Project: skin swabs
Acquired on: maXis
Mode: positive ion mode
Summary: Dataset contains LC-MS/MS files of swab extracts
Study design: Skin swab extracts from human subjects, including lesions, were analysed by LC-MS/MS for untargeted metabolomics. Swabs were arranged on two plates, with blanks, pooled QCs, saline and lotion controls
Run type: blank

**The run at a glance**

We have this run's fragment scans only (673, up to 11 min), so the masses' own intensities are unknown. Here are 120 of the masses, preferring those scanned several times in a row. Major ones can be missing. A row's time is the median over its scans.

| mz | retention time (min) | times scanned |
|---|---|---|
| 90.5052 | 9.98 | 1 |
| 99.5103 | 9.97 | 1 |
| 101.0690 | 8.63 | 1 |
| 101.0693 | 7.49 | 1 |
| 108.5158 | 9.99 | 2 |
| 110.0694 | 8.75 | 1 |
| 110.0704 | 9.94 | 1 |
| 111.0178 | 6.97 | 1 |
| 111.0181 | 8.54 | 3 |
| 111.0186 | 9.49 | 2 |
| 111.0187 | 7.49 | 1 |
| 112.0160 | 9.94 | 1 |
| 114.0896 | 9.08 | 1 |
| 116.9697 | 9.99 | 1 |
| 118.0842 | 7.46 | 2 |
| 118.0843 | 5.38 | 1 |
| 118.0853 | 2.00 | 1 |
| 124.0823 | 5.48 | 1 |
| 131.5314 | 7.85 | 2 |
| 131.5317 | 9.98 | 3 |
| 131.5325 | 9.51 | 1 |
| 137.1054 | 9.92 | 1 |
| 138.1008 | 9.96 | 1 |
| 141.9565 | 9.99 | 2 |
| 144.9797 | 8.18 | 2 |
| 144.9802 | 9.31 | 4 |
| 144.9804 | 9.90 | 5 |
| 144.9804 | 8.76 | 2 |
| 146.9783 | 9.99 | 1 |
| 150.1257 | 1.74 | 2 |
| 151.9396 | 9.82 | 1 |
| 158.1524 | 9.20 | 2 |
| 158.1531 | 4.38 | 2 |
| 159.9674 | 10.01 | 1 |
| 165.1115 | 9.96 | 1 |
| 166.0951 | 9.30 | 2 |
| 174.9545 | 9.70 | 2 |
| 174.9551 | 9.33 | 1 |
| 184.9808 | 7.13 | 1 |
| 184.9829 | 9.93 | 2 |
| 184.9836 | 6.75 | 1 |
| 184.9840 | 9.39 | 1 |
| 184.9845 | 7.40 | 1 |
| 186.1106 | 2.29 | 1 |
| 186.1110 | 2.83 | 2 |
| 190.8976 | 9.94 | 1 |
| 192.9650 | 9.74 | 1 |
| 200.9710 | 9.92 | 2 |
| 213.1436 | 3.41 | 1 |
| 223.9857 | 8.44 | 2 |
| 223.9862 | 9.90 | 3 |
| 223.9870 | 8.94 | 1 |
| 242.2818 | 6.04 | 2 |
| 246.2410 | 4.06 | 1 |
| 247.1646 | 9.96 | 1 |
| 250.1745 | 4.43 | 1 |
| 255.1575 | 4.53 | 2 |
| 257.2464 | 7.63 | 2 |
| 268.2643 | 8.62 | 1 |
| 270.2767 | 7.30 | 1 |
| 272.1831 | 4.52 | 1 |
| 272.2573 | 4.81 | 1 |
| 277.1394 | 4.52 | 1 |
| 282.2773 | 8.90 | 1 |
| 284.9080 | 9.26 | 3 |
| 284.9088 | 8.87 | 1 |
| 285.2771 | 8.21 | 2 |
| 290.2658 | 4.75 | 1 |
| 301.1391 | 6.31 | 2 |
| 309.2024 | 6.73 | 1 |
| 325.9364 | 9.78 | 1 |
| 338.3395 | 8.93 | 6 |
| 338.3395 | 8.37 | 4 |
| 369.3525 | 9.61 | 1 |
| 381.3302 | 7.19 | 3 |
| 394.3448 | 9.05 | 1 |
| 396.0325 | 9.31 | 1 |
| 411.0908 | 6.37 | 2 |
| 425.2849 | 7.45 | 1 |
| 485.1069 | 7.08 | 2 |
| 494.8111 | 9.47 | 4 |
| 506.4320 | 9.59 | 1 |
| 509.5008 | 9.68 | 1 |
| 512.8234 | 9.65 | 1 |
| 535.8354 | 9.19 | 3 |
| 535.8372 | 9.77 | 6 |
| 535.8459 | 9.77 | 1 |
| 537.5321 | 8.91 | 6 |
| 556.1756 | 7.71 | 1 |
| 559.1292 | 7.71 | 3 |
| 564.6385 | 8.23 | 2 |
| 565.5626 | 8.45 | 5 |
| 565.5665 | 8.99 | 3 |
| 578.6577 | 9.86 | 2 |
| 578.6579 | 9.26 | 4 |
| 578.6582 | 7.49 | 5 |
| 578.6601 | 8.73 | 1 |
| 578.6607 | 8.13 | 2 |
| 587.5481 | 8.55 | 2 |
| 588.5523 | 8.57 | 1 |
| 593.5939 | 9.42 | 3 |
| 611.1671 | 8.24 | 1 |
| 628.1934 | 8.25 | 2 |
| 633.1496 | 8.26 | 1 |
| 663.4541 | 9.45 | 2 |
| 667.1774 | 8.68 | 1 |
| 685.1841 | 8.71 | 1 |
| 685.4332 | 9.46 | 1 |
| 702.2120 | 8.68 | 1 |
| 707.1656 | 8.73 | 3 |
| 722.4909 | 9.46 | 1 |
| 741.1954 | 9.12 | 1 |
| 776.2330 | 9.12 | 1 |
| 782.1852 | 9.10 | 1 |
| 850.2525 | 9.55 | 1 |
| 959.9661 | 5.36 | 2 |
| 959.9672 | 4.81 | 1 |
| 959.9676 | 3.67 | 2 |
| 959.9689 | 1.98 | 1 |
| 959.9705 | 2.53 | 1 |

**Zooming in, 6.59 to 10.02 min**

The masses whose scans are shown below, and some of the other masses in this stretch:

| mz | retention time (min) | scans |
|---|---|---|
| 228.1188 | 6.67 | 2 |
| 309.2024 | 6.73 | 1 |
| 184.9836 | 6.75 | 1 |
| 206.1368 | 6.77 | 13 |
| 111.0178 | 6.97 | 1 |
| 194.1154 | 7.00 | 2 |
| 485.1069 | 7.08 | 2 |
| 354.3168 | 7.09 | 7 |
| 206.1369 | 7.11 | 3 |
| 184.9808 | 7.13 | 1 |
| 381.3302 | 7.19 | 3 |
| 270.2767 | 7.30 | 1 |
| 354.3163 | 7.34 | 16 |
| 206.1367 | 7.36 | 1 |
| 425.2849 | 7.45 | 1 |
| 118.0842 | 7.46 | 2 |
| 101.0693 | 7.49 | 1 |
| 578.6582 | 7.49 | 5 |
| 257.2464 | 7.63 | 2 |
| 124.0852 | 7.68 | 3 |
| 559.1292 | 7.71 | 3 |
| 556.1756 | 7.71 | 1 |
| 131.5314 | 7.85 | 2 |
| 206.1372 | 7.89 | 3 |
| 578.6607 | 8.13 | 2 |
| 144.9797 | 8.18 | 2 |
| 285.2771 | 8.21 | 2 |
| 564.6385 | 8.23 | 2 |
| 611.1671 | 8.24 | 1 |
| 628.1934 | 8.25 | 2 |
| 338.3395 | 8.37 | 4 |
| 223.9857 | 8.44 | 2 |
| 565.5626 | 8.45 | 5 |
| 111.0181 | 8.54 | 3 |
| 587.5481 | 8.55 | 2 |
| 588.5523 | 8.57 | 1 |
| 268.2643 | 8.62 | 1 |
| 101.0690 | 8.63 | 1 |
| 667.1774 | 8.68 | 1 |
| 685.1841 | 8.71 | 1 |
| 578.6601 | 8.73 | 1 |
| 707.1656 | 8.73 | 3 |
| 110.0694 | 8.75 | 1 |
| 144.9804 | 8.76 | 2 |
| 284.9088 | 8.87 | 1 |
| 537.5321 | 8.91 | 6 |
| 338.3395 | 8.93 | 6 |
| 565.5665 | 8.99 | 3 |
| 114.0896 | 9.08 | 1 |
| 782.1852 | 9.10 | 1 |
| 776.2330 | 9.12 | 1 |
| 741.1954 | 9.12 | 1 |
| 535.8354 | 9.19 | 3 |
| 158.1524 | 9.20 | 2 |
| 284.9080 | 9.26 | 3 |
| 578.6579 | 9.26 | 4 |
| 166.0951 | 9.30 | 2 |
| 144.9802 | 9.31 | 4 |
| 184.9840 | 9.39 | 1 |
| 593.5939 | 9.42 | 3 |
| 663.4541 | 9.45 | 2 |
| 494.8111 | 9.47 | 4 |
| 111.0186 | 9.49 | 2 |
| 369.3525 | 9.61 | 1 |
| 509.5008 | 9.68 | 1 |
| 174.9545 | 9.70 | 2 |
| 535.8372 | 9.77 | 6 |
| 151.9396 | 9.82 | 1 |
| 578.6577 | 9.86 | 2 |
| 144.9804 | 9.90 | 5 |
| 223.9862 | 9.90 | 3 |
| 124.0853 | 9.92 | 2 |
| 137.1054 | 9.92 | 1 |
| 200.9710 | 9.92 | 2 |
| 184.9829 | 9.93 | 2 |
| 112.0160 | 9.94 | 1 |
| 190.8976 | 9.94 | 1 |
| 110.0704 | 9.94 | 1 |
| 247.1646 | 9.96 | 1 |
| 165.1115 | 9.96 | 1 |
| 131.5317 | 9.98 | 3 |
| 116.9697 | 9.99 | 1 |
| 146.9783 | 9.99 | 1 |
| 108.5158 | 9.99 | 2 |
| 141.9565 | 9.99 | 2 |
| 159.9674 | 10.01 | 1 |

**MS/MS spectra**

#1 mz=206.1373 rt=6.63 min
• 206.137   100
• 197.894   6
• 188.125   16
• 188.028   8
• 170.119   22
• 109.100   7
Ion formula C9H20NO4+; adduct and structure open. A better scan would help confirm this.

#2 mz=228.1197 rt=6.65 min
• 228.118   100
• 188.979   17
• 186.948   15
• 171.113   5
Best ion formula, uncertain: C9H19NNaO4+. This ion alone may not settle the call.

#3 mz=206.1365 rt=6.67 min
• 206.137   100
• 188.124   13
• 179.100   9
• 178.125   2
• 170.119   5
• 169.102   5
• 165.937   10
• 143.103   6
Best ion formula, uncertain: C9H20NO4+. A better scan would help confirm this.

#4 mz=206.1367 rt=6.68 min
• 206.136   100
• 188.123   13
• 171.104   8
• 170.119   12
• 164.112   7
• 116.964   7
Ion formula C9H20NO4+; adduct and structure open. A better scan would help confirm this.

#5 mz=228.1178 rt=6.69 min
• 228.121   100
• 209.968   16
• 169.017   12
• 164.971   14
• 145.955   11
Ion formula C9H19NNaO4+; adduct and structure open. This ion alone may not settle the call.

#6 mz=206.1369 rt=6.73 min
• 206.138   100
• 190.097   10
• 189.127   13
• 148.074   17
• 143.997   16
Ion formula C9H20NO4+; adduct and structure open. A better scan would help confirm this.

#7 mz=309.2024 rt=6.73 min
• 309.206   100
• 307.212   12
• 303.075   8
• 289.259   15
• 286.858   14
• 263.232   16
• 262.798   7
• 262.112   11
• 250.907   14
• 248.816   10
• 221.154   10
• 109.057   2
Best ion formula, uncertain: C16H30NaO4+. This ion alone may not settle the call.

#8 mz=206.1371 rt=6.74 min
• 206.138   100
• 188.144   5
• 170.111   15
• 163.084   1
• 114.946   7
Ion formula C9H20NO4+; adduct and structure open. A better scan would help confirm this.

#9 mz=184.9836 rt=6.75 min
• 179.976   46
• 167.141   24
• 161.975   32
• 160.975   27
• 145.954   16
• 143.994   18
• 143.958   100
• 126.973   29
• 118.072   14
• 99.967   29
Likely inorganic or metal-containing ion. A better scan would help confirm this.

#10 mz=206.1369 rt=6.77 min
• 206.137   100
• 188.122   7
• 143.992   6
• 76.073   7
Ion formula C9H20NO4+; adduct and structure open. A better scan would help confirm this.

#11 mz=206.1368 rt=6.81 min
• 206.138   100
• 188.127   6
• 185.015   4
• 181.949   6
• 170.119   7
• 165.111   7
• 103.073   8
Best ion formula, uncertain: C9H20NO4+.
Fragment ions: 206.138 = C9H20NO4+ precursor; 188.127 = C9H18NO3+; 170.119 = C9H16NO2+; 165.111 = C7H17O4+

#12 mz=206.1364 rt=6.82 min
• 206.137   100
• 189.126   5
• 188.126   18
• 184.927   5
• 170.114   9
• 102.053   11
[M+H]+ of C9H19NO4; a weak lead is Dexpanthenol, CC(C)(CO)C(O)C(=O)NCCCO or something close to it. A better scan would help confirm this.
Fragment ions: 206.137 = C9H20NO4+ precursor; 188.126 = C9H18NO3+; 102.053 = C4H8NO2+
Possible structures for C9H19NO4 [M+H]+ (probability): Dexpanthenol, CC(C)(CO)C(O)C(=O)NCCCO (40%); CC(NCCCCCC(=O)O)C(O)O (12%); CCCC(O)C1NC(CO)C(O)C1O (4%); none of these (44%)

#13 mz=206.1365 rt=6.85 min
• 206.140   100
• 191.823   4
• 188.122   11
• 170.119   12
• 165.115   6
Ion formula C9H20NO4+; adduct and structure open. A better scan would help confirm this.

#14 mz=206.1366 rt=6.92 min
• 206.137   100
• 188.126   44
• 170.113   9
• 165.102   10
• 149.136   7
C9H20NO4+; most likely C9H19NO4 as [M+H]+. No structure assigned. A better scan would help confirm this.
Fragment ions: 206.137 = C9H20NO4+ precursor; 188.126 = C9H18NO3+
Possible structures for C9H19NO4 [M+H]+ (probability): Dexpanthenol, CC(C)(CO)C(O)C(=O)NCCCO (14%); 2-(hydroxymethyl)-6-propylpiperidine-3,4,5-triol, CCCC1NC(CO)C(O)C(O)C1O (12%); CCCC(O)C1NC(CO)C(O)C1O (9%); 2-propylazepane-3,4,5,6-tetrol, CCCC1NCC(O)C(O)C(O)C1O (6%); none of these (59%)

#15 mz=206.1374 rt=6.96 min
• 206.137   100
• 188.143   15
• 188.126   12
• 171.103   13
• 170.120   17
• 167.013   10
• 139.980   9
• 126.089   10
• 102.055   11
Ion formula C9H20NO4+; adduct and structure open. A better scan would help confirm this.

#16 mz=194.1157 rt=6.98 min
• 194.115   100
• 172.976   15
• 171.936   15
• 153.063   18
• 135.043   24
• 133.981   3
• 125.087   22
Best ion formula, uncertain: C11H16NO2+. A better scan would help confirm this.

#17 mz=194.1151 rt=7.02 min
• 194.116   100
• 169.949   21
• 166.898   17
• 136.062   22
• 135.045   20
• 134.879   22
Best ion formula, uncertain: C11H16NO2+. A better scan would help confirm this.

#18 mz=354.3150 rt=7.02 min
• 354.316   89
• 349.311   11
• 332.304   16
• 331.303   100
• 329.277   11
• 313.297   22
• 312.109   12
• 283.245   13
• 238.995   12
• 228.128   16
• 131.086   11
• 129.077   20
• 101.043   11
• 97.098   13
Best ion formula, uncertain: C23H41NNa+. This ion alone may not settle the call. Some main peaks are unassigned, so the spectrum may be mixed.

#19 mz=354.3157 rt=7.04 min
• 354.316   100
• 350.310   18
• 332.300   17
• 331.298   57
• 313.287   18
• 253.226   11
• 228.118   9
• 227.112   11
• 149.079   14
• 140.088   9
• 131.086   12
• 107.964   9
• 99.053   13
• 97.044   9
Best ion formula, uncertain: C23H41NNa+. This ion alone may not settle the call.

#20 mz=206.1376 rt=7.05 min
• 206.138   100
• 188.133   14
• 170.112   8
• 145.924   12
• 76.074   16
[M+H]+ of C9H19NO4; a weak lead is Dexpanthenol, CC(C)(CO)C(O)C(=O)NCCCO or something close to it.

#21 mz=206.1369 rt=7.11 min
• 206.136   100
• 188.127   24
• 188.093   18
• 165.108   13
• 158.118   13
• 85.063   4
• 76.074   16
Best ion formula, uncertain: C9H20NO4+.

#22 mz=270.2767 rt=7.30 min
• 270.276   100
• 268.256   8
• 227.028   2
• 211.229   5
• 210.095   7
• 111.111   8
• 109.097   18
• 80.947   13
Best ion formula, uncertain: C17H36NO+. A better scan would help confirm this.

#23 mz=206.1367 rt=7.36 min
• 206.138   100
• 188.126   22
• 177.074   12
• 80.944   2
C9H20NO4+; most likely C9H19NO4 as [M+H]+. No structure assigned. A better scan would help confirm this.
Fragment ions: 206.138 = C9H20NO4+ precursor; 188.126 = C9H18NO3+
Possible structures for C9H19NO4 [M+H]+ (probability): Dexpanthenol, CC(C)(CO)C(O)C(=O)NCCCO (27%); none of these (73%)

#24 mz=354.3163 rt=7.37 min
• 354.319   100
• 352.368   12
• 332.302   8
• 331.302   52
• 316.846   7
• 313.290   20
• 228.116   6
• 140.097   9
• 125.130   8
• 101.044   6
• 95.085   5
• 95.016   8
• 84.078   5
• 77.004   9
Low-mass fragments fit 125.130 C9H17+. No formula scored well. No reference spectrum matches.

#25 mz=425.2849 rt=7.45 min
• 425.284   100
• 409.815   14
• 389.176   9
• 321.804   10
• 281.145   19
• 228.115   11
Best ion formula, uncertain: C22H42NaO6+. This ion alone may not settle the call.

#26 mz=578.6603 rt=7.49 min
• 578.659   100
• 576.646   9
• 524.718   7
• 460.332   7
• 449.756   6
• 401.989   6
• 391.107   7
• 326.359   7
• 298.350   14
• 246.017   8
Best ion formula, uncertain: C40H84N+.

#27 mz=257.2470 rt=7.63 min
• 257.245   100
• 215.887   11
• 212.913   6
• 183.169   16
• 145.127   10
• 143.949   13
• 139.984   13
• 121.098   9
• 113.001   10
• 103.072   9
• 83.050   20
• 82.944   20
Best ion formula, uncertain: C16H33O2+. A better scan would help confirm this.

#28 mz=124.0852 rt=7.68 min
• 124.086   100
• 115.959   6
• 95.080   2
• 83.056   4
Best ion formula, uncertain: C6H10N3+. A better scan would help confirm this.

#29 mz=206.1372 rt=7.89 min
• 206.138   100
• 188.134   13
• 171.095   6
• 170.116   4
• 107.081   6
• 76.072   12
Ion formula C9H20NO4+; adduct and structure open. A better scan would help confirm this.

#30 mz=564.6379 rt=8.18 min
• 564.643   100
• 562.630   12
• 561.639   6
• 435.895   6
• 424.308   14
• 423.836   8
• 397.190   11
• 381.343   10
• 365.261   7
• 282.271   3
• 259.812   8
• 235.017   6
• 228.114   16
Best ion formula, uncertain: C39H82N+. A better scan would help confirm this.

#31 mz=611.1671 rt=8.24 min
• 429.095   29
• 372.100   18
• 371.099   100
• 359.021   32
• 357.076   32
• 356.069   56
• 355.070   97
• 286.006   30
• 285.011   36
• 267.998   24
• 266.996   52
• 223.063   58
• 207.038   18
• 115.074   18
Best ion formula, uncertain: C27H31O16+. This ion alone may not settle the call.
Fragment ions: 429.095 = C25H17O7+; 371.099 = C16H19O10+; 359.021 = C13H11O12+; 285.011 = C7H9O12+; 266.996 = C7H7O11+; 115.074 = C6H11O2+

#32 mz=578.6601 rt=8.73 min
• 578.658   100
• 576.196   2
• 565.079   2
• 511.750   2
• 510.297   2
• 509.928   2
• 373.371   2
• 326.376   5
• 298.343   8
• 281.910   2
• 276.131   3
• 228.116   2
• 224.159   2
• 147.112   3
Best ion formula, uncertain: C40H84N+.

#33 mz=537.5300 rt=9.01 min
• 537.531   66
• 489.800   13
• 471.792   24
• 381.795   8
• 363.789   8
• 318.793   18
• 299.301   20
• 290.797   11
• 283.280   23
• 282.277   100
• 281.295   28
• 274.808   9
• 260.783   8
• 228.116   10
Best ion formula, uncertain: C34H69N2O2+. A better scan would help confirm this.
Fragment ions: 537.531 = C34H69N2O2+ precursor; 282.277 = C18H36NO+; 281.295 = C18H37N2+
Possible structures for C34H68N2O2 [M+H]+ (probability): N-[2-(hexadecanoylamino)ethyl]hexadecanamide, CCCCCCCCCCCCCCCC(=O)NCCNC(=O)CCCCCCCCCCCCCCC (24%); none of these (76%)

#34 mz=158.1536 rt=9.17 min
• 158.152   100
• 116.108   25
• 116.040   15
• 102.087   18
C9H20NO+; most likely C9H19NO as [M+H]+. No structure assigned.

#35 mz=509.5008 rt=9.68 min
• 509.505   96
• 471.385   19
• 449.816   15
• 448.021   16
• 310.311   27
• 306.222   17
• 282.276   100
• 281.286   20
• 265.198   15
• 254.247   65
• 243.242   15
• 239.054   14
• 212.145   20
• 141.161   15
Candidate ion formulas, none certain: C32H65N2O2+, score 0.17. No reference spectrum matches.

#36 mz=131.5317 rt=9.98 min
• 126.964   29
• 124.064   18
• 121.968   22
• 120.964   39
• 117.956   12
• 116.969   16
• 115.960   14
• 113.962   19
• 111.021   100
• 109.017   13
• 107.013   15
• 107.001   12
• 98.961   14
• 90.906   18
Likely inorganic or metal-containing ion. A better scan would help confirm this.

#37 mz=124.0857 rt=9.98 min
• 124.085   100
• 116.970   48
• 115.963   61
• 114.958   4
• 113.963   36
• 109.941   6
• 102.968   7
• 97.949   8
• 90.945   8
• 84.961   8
Likely inorganic or metal-containing ion.

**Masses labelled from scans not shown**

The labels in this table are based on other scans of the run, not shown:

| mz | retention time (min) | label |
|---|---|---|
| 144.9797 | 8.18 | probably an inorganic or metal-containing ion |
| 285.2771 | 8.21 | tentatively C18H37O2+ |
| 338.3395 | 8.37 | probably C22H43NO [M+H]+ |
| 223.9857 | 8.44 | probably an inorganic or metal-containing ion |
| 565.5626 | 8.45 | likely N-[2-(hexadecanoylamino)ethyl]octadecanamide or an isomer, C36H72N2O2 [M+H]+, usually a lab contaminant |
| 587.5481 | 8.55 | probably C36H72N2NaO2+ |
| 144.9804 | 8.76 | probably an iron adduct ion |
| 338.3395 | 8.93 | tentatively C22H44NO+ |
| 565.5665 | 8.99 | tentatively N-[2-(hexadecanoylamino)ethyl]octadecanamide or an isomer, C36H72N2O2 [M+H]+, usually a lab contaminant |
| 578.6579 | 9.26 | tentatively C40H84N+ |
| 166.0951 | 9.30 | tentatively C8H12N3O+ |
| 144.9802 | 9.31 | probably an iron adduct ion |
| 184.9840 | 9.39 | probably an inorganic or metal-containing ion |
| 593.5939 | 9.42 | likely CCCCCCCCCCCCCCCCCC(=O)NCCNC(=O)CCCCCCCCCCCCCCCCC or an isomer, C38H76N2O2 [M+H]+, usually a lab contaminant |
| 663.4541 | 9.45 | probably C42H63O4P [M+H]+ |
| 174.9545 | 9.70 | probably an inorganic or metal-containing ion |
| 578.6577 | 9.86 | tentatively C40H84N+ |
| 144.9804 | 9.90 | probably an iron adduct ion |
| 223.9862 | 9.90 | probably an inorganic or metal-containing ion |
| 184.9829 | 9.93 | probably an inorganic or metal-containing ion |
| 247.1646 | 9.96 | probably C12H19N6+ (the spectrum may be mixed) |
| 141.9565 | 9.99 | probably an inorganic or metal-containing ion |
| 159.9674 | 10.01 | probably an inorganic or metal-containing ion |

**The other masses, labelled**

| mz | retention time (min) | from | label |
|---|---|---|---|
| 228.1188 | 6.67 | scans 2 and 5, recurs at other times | tentatively C9H19NNaO4+ (perhaps background, or a peak's tail) |
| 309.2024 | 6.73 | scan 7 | tentatively C16H30NaO4+ |
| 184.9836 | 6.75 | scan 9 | probably an inorganic or metal-containing ion |
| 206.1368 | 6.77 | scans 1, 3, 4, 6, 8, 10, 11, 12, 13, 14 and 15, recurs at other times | tentatively Dexpanthenol or an isomer, C9H19NO4 [M+H]+ (perhaps background, or a peak's tail) |
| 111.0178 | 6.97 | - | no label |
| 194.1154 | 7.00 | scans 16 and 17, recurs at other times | tentatively C11H16NO2+ (perhaps background, or a peak's tail) |
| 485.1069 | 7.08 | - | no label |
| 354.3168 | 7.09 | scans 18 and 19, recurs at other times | tentatively C23H41NNa+ (the spectrum may be mixed) (perhaps background, or a peak's tail) |
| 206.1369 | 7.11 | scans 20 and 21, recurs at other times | tentatively Dexpanthenol or an isomer, C9H19NO4 [M+H]+ (perhaps background, or a peak's tail) |
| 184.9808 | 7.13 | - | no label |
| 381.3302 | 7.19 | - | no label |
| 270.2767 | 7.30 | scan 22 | tentatively C17H36NO+ |
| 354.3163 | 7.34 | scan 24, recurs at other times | no label (perhaps background, or a peak's tail) |
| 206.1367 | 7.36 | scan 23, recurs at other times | probably C9H19NO4 [M+H]+ (perhaps background, or a peak's tail) |
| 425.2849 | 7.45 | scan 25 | tentatively C22H42NaO6+ |
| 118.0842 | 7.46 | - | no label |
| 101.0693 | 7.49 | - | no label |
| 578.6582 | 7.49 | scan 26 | tentatively C40H84N+ |
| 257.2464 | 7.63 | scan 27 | tentatively C16H33O2+ |
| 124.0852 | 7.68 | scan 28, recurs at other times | tentatively C6H10N3+ (perhaps background, or a peak's tail) |
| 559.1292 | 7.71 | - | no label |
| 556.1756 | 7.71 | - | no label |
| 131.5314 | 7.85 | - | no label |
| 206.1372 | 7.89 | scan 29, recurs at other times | probably C9H20NO4+ (perhaps background, or a peak's tail) |
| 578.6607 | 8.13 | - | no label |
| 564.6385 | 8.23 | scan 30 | tentatively C39H82N+ |
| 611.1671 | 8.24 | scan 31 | tentatively C27H31O16+ |
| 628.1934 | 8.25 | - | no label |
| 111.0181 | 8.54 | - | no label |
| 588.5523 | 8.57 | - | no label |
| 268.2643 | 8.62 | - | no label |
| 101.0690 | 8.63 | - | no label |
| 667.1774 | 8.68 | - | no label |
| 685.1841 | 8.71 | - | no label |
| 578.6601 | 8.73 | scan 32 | tentatively C40H84N+ |
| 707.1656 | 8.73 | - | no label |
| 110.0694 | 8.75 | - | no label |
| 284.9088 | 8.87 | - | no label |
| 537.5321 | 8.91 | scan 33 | tentatively C34H69N2O2+ |
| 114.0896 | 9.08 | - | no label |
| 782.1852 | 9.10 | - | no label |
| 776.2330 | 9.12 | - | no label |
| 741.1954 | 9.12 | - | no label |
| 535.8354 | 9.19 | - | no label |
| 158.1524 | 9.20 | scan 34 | probably C9H19NO [M+H]+ |
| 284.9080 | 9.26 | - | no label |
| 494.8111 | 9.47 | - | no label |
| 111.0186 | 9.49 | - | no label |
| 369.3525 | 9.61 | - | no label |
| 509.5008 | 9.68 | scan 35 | no label |
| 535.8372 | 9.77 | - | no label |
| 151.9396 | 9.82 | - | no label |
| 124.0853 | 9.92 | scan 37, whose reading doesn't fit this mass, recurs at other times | no label (perhaps background, or a peak's tail) |
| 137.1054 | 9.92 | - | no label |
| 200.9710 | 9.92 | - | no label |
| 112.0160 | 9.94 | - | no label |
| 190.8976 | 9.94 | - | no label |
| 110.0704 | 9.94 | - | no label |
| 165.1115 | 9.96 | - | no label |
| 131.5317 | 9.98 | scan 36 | probably an inorganic or metal-containing ion |
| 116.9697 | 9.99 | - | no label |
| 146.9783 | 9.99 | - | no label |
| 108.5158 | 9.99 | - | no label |